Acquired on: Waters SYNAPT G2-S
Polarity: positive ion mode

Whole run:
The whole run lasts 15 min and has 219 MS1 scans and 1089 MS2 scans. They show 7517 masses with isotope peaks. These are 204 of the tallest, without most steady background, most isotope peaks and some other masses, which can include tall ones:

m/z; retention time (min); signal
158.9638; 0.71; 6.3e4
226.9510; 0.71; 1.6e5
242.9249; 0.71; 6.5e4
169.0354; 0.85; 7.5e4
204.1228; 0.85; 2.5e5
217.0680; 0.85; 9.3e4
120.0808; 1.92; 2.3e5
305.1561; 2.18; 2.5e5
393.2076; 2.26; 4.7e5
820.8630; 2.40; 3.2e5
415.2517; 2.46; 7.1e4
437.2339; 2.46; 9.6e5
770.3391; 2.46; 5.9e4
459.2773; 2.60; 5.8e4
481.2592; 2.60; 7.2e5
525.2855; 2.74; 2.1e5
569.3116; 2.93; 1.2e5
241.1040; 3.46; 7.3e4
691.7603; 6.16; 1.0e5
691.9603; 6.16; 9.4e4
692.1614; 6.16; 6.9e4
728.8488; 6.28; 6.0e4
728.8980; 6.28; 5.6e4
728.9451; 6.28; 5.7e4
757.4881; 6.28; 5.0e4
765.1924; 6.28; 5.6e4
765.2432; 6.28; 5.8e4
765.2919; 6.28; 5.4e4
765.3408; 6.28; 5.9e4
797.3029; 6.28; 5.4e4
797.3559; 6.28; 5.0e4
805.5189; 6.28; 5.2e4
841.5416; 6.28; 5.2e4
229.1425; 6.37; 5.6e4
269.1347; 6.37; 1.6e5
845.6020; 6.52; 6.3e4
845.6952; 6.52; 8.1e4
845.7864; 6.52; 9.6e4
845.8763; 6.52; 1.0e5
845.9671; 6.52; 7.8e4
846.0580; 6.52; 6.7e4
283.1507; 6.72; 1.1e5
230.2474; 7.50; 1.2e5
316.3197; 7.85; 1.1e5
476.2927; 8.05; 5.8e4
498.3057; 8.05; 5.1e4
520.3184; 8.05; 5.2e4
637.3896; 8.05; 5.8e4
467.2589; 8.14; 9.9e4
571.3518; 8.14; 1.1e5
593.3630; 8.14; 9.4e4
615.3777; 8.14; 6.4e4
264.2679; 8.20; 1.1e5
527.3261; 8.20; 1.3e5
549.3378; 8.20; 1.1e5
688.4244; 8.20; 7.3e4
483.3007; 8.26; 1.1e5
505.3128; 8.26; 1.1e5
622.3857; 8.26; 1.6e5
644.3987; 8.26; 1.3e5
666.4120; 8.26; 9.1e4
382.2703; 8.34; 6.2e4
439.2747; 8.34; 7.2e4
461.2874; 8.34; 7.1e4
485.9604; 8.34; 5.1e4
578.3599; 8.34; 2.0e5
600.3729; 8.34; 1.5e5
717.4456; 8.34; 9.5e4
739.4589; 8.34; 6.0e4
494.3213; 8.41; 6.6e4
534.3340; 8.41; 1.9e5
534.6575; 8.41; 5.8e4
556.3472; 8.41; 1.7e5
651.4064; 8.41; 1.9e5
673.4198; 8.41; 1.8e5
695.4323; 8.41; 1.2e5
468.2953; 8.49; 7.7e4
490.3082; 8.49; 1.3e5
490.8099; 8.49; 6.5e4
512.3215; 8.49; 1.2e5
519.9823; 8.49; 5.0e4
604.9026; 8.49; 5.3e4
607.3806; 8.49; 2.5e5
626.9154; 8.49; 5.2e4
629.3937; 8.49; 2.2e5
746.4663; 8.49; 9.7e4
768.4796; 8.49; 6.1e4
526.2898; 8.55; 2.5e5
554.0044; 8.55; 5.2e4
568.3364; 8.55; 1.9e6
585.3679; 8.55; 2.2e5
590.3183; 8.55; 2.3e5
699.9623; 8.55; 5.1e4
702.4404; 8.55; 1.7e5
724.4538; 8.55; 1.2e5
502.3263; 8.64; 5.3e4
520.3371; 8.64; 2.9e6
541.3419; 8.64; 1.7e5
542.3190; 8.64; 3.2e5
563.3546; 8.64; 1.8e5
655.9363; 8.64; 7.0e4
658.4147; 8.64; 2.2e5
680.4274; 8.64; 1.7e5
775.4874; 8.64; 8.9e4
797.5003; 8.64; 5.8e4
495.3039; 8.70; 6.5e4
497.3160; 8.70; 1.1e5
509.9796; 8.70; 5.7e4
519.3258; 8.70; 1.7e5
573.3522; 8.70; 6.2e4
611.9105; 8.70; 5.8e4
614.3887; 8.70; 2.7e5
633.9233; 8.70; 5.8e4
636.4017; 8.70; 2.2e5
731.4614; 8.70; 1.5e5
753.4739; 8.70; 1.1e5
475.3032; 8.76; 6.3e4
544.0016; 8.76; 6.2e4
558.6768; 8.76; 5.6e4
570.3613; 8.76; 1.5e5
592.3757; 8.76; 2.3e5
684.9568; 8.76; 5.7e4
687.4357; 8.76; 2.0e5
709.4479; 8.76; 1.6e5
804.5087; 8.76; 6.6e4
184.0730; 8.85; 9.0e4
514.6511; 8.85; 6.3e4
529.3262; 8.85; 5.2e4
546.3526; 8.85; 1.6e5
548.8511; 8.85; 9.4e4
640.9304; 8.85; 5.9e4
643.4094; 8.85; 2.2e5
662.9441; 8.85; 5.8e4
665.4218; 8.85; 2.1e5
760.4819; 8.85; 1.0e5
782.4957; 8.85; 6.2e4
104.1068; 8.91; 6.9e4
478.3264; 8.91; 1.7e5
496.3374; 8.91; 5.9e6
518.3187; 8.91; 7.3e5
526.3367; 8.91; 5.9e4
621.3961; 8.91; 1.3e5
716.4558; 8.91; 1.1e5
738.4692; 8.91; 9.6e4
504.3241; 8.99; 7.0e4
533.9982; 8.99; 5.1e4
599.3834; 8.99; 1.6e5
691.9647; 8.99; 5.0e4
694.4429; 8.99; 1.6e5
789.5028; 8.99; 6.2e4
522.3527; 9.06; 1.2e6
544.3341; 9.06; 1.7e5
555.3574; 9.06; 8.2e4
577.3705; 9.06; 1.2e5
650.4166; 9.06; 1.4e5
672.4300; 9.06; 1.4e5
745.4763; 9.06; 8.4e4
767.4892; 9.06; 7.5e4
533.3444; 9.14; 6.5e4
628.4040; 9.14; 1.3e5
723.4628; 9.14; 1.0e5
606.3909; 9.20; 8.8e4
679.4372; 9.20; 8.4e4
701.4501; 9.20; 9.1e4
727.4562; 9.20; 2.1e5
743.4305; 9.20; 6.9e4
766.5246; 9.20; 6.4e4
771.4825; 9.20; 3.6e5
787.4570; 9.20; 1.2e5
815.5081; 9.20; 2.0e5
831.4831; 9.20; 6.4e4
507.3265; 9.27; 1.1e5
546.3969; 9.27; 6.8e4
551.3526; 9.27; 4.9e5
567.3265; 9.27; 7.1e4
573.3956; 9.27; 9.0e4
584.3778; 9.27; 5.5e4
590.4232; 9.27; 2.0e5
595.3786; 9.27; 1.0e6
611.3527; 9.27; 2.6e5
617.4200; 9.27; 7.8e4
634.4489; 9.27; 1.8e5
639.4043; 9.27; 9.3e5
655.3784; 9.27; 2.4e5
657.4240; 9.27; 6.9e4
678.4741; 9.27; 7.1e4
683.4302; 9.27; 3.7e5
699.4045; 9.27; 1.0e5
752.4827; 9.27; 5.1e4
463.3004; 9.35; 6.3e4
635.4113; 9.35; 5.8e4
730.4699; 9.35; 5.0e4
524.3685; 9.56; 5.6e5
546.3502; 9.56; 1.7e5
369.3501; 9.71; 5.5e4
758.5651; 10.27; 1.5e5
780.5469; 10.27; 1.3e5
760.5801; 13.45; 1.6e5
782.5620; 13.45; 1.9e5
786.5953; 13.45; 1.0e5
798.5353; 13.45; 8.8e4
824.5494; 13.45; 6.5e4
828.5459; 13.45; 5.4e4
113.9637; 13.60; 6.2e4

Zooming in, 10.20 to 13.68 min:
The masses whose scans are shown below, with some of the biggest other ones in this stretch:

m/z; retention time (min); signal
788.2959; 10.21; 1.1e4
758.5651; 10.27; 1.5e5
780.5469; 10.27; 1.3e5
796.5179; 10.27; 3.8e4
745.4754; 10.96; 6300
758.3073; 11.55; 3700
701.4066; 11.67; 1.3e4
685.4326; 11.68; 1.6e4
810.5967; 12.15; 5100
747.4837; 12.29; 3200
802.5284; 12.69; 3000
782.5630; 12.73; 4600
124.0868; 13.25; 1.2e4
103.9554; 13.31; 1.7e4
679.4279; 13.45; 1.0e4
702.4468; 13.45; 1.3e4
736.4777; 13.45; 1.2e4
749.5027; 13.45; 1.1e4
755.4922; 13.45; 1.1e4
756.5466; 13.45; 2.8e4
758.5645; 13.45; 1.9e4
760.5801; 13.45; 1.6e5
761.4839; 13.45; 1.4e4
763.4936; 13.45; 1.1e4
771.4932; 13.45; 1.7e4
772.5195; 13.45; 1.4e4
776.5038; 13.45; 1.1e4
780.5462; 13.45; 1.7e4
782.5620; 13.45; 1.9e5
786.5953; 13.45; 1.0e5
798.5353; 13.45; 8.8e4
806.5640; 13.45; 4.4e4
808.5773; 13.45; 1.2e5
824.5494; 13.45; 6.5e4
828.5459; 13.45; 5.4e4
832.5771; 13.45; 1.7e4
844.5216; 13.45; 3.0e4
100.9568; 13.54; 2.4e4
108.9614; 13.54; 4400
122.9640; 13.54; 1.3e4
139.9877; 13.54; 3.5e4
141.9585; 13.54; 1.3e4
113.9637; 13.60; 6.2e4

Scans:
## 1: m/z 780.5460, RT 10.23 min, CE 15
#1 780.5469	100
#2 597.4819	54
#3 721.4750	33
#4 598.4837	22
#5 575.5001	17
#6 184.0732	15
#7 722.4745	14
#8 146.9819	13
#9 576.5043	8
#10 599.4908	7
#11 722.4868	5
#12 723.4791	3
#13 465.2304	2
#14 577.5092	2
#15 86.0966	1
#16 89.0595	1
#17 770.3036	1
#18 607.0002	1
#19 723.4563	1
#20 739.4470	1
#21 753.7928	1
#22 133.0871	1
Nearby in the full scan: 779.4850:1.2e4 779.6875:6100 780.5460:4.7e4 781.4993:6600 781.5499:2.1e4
A weak lead: PC 34:2, C42H80NO8P, [M+Na]+. The spectrum may be mixed.
Peak assignments:
  146.9819 = C2H5NaO4P+
  721.4750 = C39H71NaO8P+ (loss of C3H9N)
  722.4745 = C38H70NNaO8P+ (loss of C4H10)
  722.4868 = C39H72NaO8P+•
  780.5469 = precursor

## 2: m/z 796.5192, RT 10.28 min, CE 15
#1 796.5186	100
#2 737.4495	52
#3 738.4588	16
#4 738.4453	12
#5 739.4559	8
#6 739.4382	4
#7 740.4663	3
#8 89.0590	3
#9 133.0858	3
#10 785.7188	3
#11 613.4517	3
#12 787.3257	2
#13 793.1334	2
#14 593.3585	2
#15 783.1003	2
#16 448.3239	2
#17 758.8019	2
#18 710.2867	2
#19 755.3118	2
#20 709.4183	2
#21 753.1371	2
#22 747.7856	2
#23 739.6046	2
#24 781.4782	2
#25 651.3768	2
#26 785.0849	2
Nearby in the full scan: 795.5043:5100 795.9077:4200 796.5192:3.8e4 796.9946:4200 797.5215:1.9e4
Appears at about the same time as scan 1, and the two masses fit one molecule, C42H80NO8P, as [M+Na]+ there and [M+K]+ here. Without that clue: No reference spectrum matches. No confident formula. Neutral losses: C3H9N to 737.4495. The spectrum may be mixed.

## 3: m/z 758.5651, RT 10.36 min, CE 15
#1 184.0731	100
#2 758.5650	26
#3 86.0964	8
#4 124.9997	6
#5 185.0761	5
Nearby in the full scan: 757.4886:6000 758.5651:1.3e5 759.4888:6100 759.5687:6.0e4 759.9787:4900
Comes out with scan 1, and together they fit one molecule, C42H80NO8P, as [M+Na]+ there and [M+H]+ here. [M+H]+ of PC 34:2, C42H80NO8P.
Peak assignments:
  86.0964 = C5H12N+
  124.9997 = C2H6O4P+
  184.0731 = C5H15NO4P+
  758.5650 = precursor

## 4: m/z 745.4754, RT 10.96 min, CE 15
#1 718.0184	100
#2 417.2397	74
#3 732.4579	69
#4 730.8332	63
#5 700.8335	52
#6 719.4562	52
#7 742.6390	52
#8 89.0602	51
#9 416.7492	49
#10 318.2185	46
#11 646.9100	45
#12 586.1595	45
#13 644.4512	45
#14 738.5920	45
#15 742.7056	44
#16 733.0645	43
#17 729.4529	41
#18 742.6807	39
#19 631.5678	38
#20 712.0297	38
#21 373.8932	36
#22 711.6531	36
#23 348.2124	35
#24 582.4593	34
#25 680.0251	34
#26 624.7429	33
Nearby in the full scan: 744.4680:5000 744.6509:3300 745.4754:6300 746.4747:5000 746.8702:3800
Composition C41H71NaO8P+; not identified further. This ion alone may not settle the call. The spectrum may be mixed.

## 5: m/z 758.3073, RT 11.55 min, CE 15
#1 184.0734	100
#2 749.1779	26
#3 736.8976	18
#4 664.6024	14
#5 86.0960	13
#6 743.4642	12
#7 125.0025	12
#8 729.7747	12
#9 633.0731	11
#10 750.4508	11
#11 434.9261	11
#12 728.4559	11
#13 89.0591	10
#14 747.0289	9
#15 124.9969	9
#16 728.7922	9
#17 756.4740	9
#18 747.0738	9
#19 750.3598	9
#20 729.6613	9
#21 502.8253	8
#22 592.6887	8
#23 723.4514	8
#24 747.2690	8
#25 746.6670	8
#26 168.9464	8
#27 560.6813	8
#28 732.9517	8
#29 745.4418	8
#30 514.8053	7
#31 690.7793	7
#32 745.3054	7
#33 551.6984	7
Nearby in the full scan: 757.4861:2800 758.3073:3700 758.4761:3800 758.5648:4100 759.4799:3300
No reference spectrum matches. No confident formula. The spectrum may be mixed.

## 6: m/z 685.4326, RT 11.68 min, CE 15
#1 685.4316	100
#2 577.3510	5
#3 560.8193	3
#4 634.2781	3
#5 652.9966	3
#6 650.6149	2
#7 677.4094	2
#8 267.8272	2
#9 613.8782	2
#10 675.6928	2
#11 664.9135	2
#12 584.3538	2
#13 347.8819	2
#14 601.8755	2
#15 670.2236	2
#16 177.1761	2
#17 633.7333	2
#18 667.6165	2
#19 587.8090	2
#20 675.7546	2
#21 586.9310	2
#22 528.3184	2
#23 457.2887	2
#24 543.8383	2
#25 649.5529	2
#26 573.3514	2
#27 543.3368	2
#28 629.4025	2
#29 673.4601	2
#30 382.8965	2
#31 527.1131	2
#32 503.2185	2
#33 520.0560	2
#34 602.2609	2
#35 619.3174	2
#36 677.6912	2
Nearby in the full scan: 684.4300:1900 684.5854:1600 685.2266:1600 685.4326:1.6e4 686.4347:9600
Composition C42H63NaO4P+; not identified further. This ion alone may not settle the call. The spectrum may be mixed.

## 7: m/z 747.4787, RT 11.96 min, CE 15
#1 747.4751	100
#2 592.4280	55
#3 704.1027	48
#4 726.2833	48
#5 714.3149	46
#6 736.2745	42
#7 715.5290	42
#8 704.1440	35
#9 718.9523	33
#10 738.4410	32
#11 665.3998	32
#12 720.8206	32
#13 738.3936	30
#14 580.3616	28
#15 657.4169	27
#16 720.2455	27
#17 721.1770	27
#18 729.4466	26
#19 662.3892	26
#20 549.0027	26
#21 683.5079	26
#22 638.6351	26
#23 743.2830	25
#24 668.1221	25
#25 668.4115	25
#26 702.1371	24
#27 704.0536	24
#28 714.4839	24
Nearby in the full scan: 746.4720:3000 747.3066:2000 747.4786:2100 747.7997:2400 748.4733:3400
Tentative composition C42H69NO8P+. What was isolated is the M+1 isotope of that ion. The spectrum may be mixed.

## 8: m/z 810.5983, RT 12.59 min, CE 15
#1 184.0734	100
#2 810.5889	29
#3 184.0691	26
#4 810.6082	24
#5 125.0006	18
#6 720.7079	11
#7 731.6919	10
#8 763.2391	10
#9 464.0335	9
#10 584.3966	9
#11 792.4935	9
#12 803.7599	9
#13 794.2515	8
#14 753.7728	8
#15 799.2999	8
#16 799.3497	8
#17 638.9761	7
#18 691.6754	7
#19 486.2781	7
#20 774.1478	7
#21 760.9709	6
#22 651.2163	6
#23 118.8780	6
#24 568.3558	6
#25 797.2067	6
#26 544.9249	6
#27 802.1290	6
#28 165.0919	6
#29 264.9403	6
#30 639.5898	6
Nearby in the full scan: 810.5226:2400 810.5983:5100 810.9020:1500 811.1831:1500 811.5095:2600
Probably PC 38:4, C46H84NO8P, as [M+H]+. The spectrum may be mixed.
Peak assignments:
  125.0006 = C2H6O4P+
  165.0919 = C10H13O2+
  184.0734 = C5H15NO4P+
  810.6082 = precursor

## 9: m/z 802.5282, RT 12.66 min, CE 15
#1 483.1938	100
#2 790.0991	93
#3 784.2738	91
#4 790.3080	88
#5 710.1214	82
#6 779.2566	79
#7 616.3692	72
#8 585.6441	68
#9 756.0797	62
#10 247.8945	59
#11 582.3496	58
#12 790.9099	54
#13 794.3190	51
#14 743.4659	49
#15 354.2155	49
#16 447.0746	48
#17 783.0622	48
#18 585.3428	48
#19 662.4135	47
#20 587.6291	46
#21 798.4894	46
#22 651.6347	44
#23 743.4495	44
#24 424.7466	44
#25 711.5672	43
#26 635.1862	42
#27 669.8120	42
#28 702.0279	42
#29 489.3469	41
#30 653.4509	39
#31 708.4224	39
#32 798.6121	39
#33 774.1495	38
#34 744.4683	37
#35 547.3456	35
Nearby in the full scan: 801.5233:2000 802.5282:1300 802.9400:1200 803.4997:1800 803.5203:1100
Tentative composition C44H78NNaO8P+. A better scan would help confirm this. The spectrum may be mixed.

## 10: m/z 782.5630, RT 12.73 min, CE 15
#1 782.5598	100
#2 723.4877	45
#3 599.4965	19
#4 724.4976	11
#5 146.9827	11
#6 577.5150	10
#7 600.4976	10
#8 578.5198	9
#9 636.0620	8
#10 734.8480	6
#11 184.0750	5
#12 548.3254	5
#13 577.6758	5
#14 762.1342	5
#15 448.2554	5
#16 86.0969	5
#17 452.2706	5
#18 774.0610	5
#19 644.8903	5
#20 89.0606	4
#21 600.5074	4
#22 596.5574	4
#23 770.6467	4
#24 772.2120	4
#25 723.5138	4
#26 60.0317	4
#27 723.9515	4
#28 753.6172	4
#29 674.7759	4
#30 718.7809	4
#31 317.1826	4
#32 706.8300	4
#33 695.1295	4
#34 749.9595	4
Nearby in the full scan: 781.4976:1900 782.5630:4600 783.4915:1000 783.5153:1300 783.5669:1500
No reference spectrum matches. No confident formula. The spectrum may be mixed.

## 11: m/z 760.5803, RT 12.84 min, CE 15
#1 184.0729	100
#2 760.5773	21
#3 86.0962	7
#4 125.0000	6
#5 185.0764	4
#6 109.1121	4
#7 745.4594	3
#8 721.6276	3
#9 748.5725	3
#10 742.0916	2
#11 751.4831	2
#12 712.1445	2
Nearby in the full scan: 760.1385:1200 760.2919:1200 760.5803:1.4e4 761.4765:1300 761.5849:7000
Ion C42H83NO8P+, likely [M+H]+ of C42H82NO8P; structure open. Class: Glycerophospholipids. A better scan would help confirm this. The spectrum may be mixed.
Peak assignments:
  86.0962 = C5H12N+
  125.0000 = C2H6O4P+
  184.0729 = C5H15NO4P+
  760.5773 = precursor

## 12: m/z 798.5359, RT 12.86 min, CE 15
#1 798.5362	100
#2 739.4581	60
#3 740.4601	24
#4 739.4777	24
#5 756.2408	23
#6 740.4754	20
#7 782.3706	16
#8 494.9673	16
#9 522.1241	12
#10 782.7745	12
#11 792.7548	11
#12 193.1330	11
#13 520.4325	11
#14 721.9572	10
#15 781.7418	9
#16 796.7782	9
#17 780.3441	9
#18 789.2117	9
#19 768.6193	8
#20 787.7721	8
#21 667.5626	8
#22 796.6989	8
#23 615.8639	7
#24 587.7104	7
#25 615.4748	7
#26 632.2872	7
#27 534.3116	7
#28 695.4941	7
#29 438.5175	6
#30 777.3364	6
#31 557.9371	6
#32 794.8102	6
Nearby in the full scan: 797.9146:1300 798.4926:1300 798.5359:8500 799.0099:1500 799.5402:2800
Appears at about the same time as scan 11, and together they fit one molecule, C42H82NO8P, as [M+H]+ there and [M+K]+ here. From this scan alone: Tentative composition C45H78NNaO7P+. A better scan would help confirm this. The spectrum may be mixed.

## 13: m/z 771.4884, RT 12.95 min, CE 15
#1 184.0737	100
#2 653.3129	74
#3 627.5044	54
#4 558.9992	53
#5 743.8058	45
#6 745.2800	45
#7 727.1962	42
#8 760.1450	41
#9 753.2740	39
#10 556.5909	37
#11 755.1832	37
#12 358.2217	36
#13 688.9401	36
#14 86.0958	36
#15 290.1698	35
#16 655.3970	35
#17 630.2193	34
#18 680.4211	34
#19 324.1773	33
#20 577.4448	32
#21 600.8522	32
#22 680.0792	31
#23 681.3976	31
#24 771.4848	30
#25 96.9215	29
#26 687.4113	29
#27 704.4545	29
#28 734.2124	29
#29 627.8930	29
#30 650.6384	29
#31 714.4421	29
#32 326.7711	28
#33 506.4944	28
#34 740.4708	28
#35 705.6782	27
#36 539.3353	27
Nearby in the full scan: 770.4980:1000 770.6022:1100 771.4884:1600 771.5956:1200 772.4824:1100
A weak lead: PS 34:5, C40H68NO10P, [M+NH4]+. The spectrum may be mixed.

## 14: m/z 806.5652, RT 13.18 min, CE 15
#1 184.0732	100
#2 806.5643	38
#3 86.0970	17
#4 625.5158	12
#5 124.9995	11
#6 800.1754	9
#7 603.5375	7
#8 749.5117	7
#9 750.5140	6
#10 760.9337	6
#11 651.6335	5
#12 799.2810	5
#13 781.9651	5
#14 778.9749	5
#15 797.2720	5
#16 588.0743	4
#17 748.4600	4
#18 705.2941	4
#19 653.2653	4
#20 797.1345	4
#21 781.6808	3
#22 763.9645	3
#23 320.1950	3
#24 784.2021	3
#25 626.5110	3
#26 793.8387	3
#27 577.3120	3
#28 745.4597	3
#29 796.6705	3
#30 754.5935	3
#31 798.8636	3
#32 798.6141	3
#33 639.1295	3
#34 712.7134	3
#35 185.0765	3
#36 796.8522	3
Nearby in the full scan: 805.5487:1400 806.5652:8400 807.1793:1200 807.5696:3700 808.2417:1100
Probably PC 38:6, C46H80NO8P, as [M+H]+. The spectrum may be mixed.
Peak assignments:
  86.0970 = C5H12N+
  124.9995 = C2H6O4P+
  184.0732 = C5H15NO4P+
  603.5375 = C39H71O4+
  749.5117 = C43H74O8P+ (loss of C3H7N)
  806.5643 = precursor

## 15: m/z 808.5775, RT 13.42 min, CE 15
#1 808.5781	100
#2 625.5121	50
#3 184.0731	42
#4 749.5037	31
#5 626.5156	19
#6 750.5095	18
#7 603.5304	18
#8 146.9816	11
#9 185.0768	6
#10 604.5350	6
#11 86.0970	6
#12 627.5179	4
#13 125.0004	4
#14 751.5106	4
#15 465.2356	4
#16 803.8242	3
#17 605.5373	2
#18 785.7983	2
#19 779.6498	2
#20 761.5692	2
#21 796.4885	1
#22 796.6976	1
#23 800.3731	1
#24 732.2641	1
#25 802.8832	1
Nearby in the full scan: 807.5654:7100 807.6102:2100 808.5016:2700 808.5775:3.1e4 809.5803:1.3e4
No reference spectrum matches. No confident formula. Neutral losses: C3H9N to 749.5037. The spectrum may be mixed.

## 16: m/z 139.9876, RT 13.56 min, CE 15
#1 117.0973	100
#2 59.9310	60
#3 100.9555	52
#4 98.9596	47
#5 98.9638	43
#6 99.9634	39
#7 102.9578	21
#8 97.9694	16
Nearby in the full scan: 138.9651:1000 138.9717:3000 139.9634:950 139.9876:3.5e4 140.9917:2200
Reads as inorganic or metal-containing ion. A better scan would help confirm this.

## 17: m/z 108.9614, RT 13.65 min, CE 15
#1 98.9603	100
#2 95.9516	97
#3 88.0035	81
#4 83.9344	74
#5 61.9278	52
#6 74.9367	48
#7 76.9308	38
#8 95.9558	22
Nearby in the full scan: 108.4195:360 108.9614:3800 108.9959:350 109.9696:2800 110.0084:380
Reads as inorganic or metal-containing ion. A better scan would help confirm this. The spectrum may be mixed.

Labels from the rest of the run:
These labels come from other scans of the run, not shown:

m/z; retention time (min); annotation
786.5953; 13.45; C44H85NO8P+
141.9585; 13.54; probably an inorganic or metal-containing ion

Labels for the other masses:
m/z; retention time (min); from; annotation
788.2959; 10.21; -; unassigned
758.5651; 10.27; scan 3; PC 34:2, C42H80NO8P [M+H]+
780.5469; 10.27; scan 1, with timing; probably [M+Na]+ of the molecule that gives 758.5651 (PC 34:2)
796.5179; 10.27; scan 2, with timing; probably [M+K]+ of the molecule that gives 758.5651 (PC 34:2)
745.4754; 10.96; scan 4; probably C41H71NaO8P+ (the spectrum may be mixed)
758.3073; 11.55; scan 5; unassigned
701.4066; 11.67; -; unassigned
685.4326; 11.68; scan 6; probably C42H63NaO4P+ (the spectrum may be mixed)
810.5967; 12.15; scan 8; likely PC 38:4, C46H84NO8P [M+H]+ (the spectrum may be mixed)
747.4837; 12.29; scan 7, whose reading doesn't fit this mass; unassigned
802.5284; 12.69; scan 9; tentatively C44H78NNaO8P+ (the spectrum may be mixed)
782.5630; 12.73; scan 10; unassigned
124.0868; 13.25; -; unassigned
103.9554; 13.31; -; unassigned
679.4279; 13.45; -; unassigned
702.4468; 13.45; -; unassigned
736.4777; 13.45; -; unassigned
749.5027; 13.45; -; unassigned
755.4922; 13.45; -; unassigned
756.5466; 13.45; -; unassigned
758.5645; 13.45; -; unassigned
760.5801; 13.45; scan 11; probably C42H82NO8P [M+H]+ (the spectrum may be mixed)
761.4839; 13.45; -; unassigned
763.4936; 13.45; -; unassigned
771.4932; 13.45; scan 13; tentatively PS 34:5, C40H68NO10P [M+NH4]+ (the spectrum may be mixed)
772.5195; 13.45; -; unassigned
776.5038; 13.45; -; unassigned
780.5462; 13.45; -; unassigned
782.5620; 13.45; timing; probably [M+Na]+ of the molecule that gives 760.5801 (C42H82NO8P)
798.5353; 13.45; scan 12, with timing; tentatively C45H78NNaO7P+ (the spectrum may be mixed), though it may just be [M+K]+ of the molecule that gives 760.5801 (C42H82NO8P)
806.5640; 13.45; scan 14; likely PC 38:6, C46H80NO8P [M+H]+ (the spectrum may be mixed)
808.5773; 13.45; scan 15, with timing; probably [M+Na]+ of the molecule that gives 786.5953 (C44H84NO8P)
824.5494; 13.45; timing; probably [M+K]+ of the molecule that gives 786.5953 (C44H84NO8P)
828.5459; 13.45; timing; probably [M+Na]+ of the molecule that gives 806.5640 (likely PC 38:6)
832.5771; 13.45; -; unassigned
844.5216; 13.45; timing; probably [M+K]+ of the molecule that gives 806.5640 (likely PC 38:6)
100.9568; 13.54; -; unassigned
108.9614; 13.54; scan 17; probably an inorganic or metal-containing ion
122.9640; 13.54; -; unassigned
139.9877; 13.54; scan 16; probably an inorganic or metal-containing ion
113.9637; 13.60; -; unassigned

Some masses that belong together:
- At 10.27 min, 3 masses probably come from one molecule, PC 34:2 (C42H80NO8P): 758.5651 [M+H]+, 780.5469 [M+Na]+ and 796.5179 [M+K]+.
- At 13.45 min, 3 masses probably come from one molecule, likely PC 38:6 (C46H80NO8P): 806.5640 [M+H]+, 828.5459 [M+Na]+ and 844.5216 [M+K]+.
- At 13.45 min, 2 masses probably come from one molecule, C42H82NO8P: 760.5801 [M+H]+ and 782.5620 [M+Na]+.
- At 13.45 min, 3 masses probably come from one molecule, C44H84NO8P: 786.5953 [M+H]+, 808.5773 [M+Na]+ and 824.5494 [M+K]+.